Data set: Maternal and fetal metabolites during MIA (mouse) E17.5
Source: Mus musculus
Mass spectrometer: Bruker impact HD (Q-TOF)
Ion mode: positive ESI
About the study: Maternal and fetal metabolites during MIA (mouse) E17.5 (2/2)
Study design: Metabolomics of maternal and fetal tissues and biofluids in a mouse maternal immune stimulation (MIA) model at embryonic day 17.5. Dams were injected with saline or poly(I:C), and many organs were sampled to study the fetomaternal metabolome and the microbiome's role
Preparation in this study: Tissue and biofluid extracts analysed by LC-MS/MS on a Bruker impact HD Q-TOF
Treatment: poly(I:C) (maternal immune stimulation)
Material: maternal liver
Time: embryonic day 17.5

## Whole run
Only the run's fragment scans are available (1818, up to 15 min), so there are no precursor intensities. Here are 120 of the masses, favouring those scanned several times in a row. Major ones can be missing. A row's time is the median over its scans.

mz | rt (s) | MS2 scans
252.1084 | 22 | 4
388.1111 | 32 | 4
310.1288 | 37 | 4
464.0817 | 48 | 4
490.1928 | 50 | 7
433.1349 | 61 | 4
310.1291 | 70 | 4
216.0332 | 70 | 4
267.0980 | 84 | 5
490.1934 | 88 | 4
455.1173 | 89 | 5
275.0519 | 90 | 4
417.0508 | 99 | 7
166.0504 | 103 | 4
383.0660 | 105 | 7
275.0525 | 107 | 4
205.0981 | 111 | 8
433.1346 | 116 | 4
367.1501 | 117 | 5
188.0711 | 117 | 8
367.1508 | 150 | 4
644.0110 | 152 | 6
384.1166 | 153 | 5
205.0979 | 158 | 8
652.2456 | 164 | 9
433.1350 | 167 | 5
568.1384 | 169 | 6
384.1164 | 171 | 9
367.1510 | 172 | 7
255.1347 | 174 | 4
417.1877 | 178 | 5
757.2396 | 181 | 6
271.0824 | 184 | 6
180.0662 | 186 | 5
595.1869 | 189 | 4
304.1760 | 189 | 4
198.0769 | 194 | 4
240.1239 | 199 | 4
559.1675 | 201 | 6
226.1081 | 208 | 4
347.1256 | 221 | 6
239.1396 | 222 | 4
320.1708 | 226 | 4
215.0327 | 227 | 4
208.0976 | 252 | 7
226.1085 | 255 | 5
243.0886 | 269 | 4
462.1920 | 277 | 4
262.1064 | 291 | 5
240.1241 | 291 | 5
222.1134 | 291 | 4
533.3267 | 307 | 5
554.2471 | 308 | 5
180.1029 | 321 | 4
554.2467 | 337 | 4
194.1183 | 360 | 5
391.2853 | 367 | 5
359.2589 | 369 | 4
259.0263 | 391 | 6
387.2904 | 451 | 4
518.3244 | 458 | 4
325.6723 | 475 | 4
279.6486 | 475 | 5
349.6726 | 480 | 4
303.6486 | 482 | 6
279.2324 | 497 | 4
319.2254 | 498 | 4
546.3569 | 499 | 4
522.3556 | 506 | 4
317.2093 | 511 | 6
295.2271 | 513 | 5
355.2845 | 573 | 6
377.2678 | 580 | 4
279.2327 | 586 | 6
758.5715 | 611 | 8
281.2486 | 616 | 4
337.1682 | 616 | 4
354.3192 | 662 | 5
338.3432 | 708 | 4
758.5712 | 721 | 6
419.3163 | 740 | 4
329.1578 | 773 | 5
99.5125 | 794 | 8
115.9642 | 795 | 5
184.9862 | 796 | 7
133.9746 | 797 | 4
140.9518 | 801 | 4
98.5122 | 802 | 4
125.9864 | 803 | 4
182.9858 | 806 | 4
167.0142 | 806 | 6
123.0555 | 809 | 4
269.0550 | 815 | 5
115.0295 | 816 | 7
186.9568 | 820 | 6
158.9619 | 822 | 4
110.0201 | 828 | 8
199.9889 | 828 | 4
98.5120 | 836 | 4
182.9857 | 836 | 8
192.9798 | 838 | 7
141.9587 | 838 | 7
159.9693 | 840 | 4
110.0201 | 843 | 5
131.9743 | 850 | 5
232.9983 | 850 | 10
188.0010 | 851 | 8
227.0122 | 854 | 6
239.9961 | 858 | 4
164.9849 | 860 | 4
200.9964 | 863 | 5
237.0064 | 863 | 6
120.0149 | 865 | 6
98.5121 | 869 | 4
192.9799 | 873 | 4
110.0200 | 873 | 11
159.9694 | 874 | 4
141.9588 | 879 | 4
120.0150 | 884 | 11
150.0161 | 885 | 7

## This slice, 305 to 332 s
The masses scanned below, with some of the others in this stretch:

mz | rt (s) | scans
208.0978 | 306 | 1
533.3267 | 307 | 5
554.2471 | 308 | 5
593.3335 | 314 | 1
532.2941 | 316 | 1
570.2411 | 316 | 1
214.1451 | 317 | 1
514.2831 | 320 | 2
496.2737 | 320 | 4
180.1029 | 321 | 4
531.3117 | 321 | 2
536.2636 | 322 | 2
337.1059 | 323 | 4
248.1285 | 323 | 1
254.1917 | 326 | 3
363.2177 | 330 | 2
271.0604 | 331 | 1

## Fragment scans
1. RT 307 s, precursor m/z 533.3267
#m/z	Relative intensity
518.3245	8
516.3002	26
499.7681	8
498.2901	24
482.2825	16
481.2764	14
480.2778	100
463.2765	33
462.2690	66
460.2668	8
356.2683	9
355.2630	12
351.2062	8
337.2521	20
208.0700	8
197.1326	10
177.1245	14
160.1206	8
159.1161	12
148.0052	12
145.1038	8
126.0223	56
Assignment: [M+NH4]+ of C26H45NO7S; a weak lead is taurohyocholic acid, CC(CCC(=O)NCCS(=O)(=O)O)C1CCC2C3C(O)C(O)C4CC(O)CCC4(C)C3CCC12C or something close to it. Confidence 0.69.
Annotated peaks: 126.0223: C2H8NO3S+; 145.1038: C8H17S+; 148.0052: C4H6NO3S+; 159.1161: C12H15+; 177.1245: C7H17N2O3+; 197.1326: C15H17+; 355.2630: C24H35O2+; 462.2690: C26H40NO4S+; 480.2778: C26H42NO5S+ (loss of 2 H2O + NH3); 481.2764: C25H41N2O5S+; 498.2901: C26H44NO6S+ (loss of H2O + NH3); 516.3002: C26H46NO7S+ (loss of NH3)
Structure candidates for C26H45NO7S [M+NH4]+, most likely first: taurohyocholic acid, CC(CCC(=O)NCCS(=O)(=O)O)C1CCC2C3C(O)C(O)C4CC(O)CCC4(C)C3CCC12C (34%); CC(CCC(=O)NCCS(=O)(=O)O)C1CCC2C3(O)CCC4CC(O)CCC4(C)C3CC(O)C12C (8%); CC(CCC(=O)NCCS(=O)(=O)O)C1CCC2(O)C3C(O)CC4CC(O)CCC4(C)C3CCC12C (7%); CC(CCC(=O)NCCS(=O)(=O)O)C1CCC2C3C(O)CC4CC(O)CCC4(C)C3(O)CCC12C (4%); something else (47%)

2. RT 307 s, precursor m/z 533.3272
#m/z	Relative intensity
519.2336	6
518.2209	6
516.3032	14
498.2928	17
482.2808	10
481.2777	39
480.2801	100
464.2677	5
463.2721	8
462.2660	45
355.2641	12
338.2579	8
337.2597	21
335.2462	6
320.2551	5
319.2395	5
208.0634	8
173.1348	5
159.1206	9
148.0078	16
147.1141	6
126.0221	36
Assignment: [M+NH4]+ of C26H45NO7S; a weak lead is taurohyocholic acid, CC(CCC(=O)NCCS(=O)(=O)O)C1CCC2C3C(O)C(O)C4CC(O)CCC4(C)C3CCC12C or something close to it. Confidence 0.56.
Annotated peaks: 126.0221: C2H8NO3S+; 147.1141: C6H15N2O2+; 148.0078: C4H6NO3S+; 159.1206: C9H19S+; 173.1348: C10H21S+; 208.0634: C7H14NO4S+; 337.2597: C17H37O6+; 355.2641: C24H35O2+; 462.2660: C26H40NO4S+; 480.2801: C26H42NO5S+ (loss of 2 H2O + NH3); 481.2777: C25H41N2O5S+; 498.2928: C26H44NO6S+ (loss of H2O + NH3); 516.3032: C26H46NO7S+ (loss of NH3)

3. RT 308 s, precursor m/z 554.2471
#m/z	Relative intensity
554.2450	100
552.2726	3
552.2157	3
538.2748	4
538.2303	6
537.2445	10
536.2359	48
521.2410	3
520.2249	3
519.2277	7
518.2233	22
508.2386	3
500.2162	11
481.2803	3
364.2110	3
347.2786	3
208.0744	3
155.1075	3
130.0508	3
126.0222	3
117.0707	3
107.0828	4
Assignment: Precursor loses H2O to 536.2359, 2 H2O to 518.2233, 3 H2O to 500.2162. Fragments with one fitting formula: 117.0707 C9H9+.

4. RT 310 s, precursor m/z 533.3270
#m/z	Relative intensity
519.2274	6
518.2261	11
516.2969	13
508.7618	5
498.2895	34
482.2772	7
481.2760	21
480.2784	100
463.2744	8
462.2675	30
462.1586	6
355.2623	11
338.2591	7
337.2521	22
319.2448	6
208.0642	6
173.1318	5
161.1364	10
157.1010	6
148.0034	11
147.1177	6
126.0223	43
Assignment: [M+NH4]+ of C26H45NO7S; a weak lead is taurohyocholic acid, CC(CCC(=O)NCCS(=O)(=O)O)C1CCC2C3C(O)C(O)C4CC(O)CCC4(C)C3CCC12C or something close to it. Confidence 0.56.
Annotated peaks: 126.0223: C2H8NO3S+; 147.1177: C11H15+; 157.1010: C12H13+; 161.1364: C9H21S+; 173.1318: C13H17+; 208.0642: C7H14NO4S+; 462.2675: C26H40NO4S+; 463.2744: C23H43O7S+ (loss of C3H6N2); 480.2784: C26H42NO5S+ (loss of 2 H2O + NH3); 481.2760: C25H41N2O5S+; 498.2895: C26H44NO6S+ (loss of H2O + NH3); 516.2969: C26H46NO7S+ (loss of NH3)

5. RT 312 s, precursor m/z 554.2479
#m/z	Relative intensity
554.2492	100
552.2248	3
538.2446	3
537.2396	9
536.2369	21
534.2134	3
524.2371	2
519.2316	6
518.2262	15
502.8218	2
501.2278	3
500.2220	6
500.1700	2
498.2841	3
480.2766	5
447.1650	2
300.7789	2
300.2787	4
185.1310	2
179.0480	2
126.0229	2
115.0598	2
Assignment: Precursor loses H2O to 536.2369, 2 H2O to 518.2262.

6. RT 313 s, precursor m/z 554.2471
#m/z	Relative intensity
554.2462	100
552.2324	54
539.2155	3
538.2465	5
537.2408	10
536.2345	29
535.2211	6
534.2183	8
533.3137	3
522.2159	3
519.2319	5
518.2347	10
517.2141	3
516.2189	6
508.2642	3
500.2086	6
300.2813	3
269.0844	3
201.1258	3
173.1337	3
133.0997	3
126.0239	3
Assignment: Precursor loses H2O to 536.2345. Fragments with one fitting formula: 173.1337 C13H17+.

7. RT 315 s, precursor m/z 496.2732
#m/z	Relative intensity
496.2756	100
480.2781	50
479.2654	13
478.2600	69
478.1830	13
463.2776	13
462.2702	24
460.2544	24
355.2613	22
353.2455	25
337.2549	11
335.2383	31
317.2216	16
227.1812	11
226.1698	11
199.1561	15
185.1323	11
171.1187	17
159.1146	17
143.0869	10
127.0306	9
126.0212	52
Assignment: Best ion formula, uncertain: C26H42NO6S+. Confidence 0.87.
Annotated peaks: 126.0212: C2H8NO3S+; 143.0869: C11H11+; 185.1323: C14H17+; 227.1812: C17H23+; 353.2455: C24H33O2+; 355.2613: C24H35O2+; 460.2544: C26H38NO4S+ (loss of 2 H2O); 478.2600: C26H40NO5S+ (loss of H2O); 496.2756: C26H42NO6S+ precursor

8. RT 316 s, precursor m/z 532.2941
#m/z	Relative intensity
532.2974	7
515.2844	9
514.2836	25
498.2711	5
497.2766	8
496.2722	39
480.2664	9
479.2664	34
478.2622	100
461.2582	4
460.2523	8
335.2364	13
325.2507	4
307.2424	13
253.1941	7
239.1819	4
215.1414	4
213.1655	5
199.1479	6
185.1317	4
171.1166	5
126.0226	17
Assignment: [M+H]+ of C26H45NO8S; a weak lead is CC(CC(O)C(=O)NCCS(=O)(=O)O)C1CCC2C3C(O)CC4CC(O)CCC4(C)C3CC(O)C12C or something close to it. Confidence 0.51. Likely class: Steroids and steroid derivatives.
Annotated peaks: 126.0226: C2H8NO3S+; 171.1166: C13H15+; 199.1479: C15H19+; 213.1655: C16H21+; 253.1941: C19H25+; 307.2424: C23H31+; 325.2507: C23H33O+; 335.2364: C24H31O+; 460.2523: C26H38NO4S+; 478.2622: C26H40NO5S+ (loss of 3 H2O); 496.2722: C26H42NO6S+ (loss of 2 H2O); 514.2836: C26H44NO7S+ (loss of H2O); 532.2974: C26H46NO8S+ precursor
Structure candidates for C26H45NO8S [M+H]+, most likely first: CC(CC(O)C(=O)NCCS(=O)(=O)O)C1CCC2C3C(O)CC4CC(O)CCC4(C)C3CC(O)C12C (16%); CC(CC(O)C(=O)NCCS(=O)(=O)O)C1CC(O)C2C3C(O)CC4CC(O)CCC4(C)C3CCC12C (3%); something else (81%)

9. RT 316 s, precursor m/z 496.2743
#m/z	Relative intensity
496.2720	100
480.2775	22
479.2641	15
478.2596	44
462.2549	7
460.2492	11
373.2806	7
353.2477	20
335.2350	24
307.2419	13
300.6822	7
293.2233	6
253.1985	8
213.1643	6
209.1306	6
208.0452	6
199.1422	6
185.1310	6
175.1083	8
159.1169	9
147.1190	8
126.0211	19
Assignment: Appears at about the same time as scan 8, and the two masses fit one molecule, C26H45NO8S, as [M+H]+ there and [M+H-2H2O]+ here. Going by this scan only: [M+H-H2O]+ of C26H43NO7S; a weak lead is CC(C=CC(=O)NCCS(=O)(=O)O)C1CCC2C3C(O)C(O)C4CC(O)CCC4(C)C3CCC12C or something close to it. Confidence 0.55.
Annotated peaks: 126.0211: C2H8NO3S+; 159.1169: C12H15+; 213.1643: C16H21+; 253.1985: C16H29S+; 307.2419: C23H31+; 335.2350: C24H31O+; 353.2477: C24H33O2+; 460.2492: C26H38NO4S+ (loss of 2 H2O); 478.2596: C26H40NO5S+ (loss of H2O); 496.2720: C26H42NO6S+ precursor

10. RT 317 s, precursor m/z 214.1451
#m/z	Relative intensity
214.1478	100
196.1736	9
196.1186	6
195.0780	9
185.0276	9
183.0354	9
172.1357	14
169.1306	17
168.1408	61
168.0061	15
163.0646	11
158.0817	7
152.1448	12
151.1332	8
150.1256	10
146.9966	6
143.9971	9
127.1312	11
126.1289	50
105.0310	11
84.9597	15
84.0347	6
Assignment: Precursor loses C2H2O to 172.1357, CH2O2 to 168.1408, C4H8 to 158.0817. Fragments with one fitting formula: 152.1448 C10H18N+, 126.1289 C8H16N+.

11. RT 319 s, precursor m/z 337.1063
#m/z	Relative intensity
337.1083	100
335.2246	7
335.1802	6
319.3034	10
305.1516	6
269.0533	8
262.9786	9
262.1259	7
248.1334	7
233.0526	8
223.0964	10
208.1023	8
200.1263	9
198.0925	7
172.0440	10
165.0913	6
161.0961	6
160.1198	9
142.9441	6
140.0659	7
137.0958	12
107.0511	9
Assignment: Best ion formula, uncertain: C18H18NaO5+. This scan alone may not settle the call.

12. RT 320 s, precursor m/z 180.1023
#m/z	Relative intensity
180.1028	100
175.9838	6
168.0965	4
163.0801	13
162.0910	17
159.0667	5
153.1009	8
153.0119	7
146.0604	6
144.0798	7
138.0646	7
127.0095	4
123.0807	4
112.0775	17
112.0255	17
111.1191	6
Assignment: Ion C10H14NO2+, likely [M+H]+ of C10H13NO2; structure open.

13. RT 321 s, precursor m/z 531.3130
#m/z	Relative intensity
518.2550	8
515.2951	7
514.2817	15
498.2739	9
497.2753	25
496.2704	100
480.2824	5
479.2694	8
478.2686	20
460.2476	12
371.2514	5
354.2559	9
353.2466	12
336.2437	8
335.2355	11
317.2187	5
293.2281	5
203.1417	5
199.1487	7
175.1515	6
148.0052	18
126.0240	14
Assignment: Best ion formula, uncertain: C26H47N2O7S+. Confidence 0.59.
Annotated peaks: 148.0052: C4H6NO3S+; 175.1515: C10H23S+; 199.1487: C15H19+; 203.1417: C14H19O+; 371.2514: C23H35N2S+; 496.2704: C26H42NO6S+ (loss of H2O + NH3); 514.2817: C26H44NO7S+ (loss of NH3)

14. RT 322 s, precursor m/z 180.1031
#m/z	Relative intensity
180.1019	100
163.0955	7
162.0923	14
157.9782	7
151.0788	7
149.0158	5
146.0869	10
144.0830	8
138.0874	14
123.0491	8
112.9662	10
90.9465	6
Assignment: Ion formula C10H14NO2+; adduct and structure open. This scan alone may not settle the call.

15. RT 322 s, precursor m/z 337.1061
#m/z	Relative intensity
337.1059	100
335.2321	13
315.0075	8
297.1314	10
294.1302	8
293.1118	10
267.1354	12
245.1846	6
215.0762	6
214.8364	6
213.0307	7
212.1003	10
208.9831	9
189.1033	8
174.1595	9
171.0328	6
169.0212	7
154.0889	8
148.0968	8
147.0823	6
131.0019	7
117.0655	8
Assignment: Best ion formula, uncertain: C18H18NaO5+. This scan alone may not settle the call.

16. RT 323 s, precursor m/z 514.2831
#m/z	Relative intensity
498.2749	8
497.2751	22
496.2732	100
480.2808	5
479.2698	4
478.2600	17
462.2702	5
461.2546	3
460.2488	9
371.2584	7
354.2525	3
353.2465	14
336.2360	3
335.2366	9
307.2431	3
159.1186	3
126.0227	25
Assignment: Comes out with scan 8, and the two masses fit one molecule, C26H45NO8S, as [M+H]+ there and [M+H-H2O]+ here. The ion is then C26H44NO7S+.
Annotated peaks: 126.0227: C2H8NO3S+; 335.2366: C24H31O+; 353.2465: C24H33O2+; 371.2584: C24H35O3+; 478.2600: C26H40NO5S+ (loss of 2 H2O); 496.2732: C26H42NO6S+ (loss of H2O)
Structure candidates for C26H43NO7S [M+H]+, most likely first: CC(CCC(=O)NCCS(=O)(=O)O)C1CCC2C3C(=O)C(O)C4CC(O)CCC4(C)C3CCC12C (in silico) (11%); 7-oxo-taurodeoxycholate, CC(CCC(=O)NCCS(=O)(=O)O)C1CCC2C3C(=O)CC4CC(O)CCC4(C)C3CC(O)C12C (9%); something else (80%)

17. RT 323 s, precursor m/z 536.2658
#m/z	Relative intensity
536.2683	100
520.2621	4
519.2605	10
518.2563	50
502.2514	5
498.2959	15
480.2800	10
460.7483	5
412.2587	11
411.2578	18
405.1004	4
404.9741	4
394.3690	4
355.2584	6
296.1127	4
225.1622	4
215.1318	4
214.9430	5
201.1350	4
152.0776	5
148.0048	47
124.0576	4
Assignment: Ion C26H43NNaO7S+, likely [M+Na]+ of C26H43NO7S; structure open. Confidence 0.79. Likely class: Steroids and steroid derivatives.
Annotated peaks: 148.0048: C2H7NNaO3S+; 355.2584: C22H36NaO2+; 518.2563: C26H41NNaO6S+ (loss of H2O); 536.2683: C26H43NNaO7S+ precursor

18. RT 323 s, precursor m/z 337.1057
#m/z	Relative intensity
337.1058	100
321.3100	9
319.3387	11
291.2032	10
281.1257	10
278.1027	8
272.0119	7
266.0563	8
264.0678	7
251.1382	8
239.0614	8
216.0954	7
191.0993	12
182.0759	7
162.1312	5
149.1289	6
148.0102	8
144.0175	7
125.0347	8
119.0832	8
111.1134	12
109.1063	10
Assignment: Best ion formula, uncertain: C18H18NaO5+. This scan alone may not settle the call.

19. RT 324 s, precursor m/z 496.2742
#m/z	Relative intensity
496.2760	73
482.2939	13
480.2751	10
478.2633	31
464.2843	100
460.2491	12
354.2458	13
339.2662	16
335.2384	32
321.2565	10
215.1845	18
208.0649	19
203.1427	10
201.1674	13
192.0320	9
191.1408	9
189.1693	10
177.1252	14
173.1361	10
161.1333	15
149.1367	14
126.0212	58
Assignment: Appears at about the same time as scan 8, and together they fit one molecule, C26H45NO8S, as [M+H]+ there and [M+H-2H2O]+ here. That would make the ion C26H42NO6S+.
Annotated peaks: 126.0212: C2H8NO3S+; 161.1333: C12H17+; 173.1361: C10H21S+; 192.0320: C6H10NO4S+; 201.1674: C12H25S+; 203.1427: C14H19O+; 208.0649: C7H14NO4S+; 215.1845: C13H27S+; 321.2565: C24H33+; 339.2662: C24H35O+; 460.2491: C26H38NO4S+ (loss of 2 H2O); 478.2633: C26H40NO5S+ (loss of H2O); 496.2760: C26H42NO6S+ precursor

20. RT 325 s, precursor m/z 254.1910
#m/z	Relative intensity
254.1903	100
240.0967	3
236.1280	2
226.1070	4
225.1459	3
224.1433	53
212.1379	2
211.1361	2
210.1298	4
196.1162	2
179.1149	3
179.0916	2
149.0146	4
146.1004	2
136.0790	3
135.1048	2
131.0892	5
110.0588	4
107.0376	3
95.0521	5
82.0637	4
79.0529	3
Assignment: Best ion formula, uncertain: C18H24N+. Confidence 0.73.
Annotated peaks: 210.1298: C15H16N+ (loss of C3H8); 224.1433: C16H18N+ (loss of C2H6); 254.1903: C18H24N+ precursor

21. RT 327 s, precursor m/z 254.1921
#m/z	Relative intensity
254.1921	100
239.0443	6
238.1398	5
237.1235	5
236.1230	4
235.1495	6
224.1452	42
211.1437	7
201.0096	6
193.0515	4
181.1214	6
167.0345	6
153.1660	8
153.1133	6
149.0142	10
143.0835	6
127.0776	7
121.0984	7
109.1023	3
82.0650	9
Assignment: Best ion formula, uncertain: C18H24N+. This scan alone may not settle the call.

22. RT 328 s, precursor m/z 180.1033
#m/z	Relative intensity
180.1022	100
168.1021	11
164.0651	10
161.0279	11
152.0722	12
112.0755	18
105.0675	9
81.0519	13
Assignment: Ion formula C10H14NO2+; adduct and structure open. This scan alone may not settle the call.

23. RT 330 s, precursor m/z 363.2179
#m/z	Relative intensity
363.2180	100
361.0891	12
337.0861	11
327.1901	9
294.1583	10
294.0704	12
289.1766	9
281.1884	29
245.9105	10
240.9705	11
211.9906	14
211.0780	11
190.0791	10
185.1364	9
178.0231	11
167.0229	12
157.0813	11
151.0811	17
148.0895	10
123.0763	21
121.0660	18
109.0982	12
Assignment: Best ion formula, uncertain: C21H31O5+.

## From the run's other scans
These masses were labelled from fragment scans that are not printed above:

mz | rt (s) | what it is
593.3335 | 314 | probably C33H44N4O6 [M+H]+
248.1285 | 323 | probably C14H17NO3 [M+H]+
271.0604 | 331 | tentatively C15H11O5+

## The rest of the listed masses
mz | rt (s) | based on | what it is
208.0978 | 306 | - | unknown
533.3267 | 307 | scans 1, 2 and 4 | tentatively taurohyocholic acid or an isomer, C26H45NO7S [M+NH4]+
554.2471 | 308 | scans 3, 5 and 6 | unknown
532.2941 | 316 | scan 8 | tentatively CC(CC(O)C(=O)NCCS(=O)(=O)O)C1CCC2C3C(O)CC4CC(O)CCC4(C)C3CC(O)C12C or an isomer, C26H45NO8S [M+H]+
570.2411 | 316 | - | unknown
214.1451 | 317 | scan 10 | unknown
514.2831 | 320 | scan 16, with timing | probably [M+H-H2O]+ of the molecule that gives 532.2941 (C26H45NO8S)
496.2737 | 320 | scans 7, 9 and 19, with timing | tentatively CC(C=CC(=O)NCCS(=O)(=O)O)C1CCC2C3C(O)C(O)C4CC(O)CCC4(C)C3CCC12C or an isomer, C26H43NO7S [M+H-H2O]+, though it may just be [M+H-2H2O]+ of the molecule that gives 532.2941 (C26H45NO8S)
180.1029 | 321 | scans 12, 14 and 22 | probably C10H13NO2 [M+H]+
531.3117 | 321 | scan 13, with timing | probably [M+NH4]+ of the molecule that gives 536.2636 (C26H43NO7S)
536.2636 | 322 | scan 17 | probably C26H43NO7S [M+Na]+
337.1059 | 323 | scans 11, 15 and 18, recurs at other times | tentatively C18H18NaO5+ (perhaps background, or a peak's tail)
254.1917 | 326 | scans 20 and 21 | tentatively C18H24N+
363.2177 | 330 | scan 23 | tentatively C21H31O5+

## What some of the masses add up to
- At 316 s, 2 masses probably come from one molecule, tentatively CC(CC(O)C(=O)NCCS(=O)(=O)O)C1CCC2C3C(O)CC4CC(O)CCC4(C)C3CC(O)C12C or an isomer (C26H45NO8S): 532.2941 [M+H]+ and 514.2831 [M+H-H2O]+.
- At 322 s, 2 masses probably come from one molecule, C26H43NO7S: 536.2636 [M+Na]+ and 531.3117 [M+NH4]+.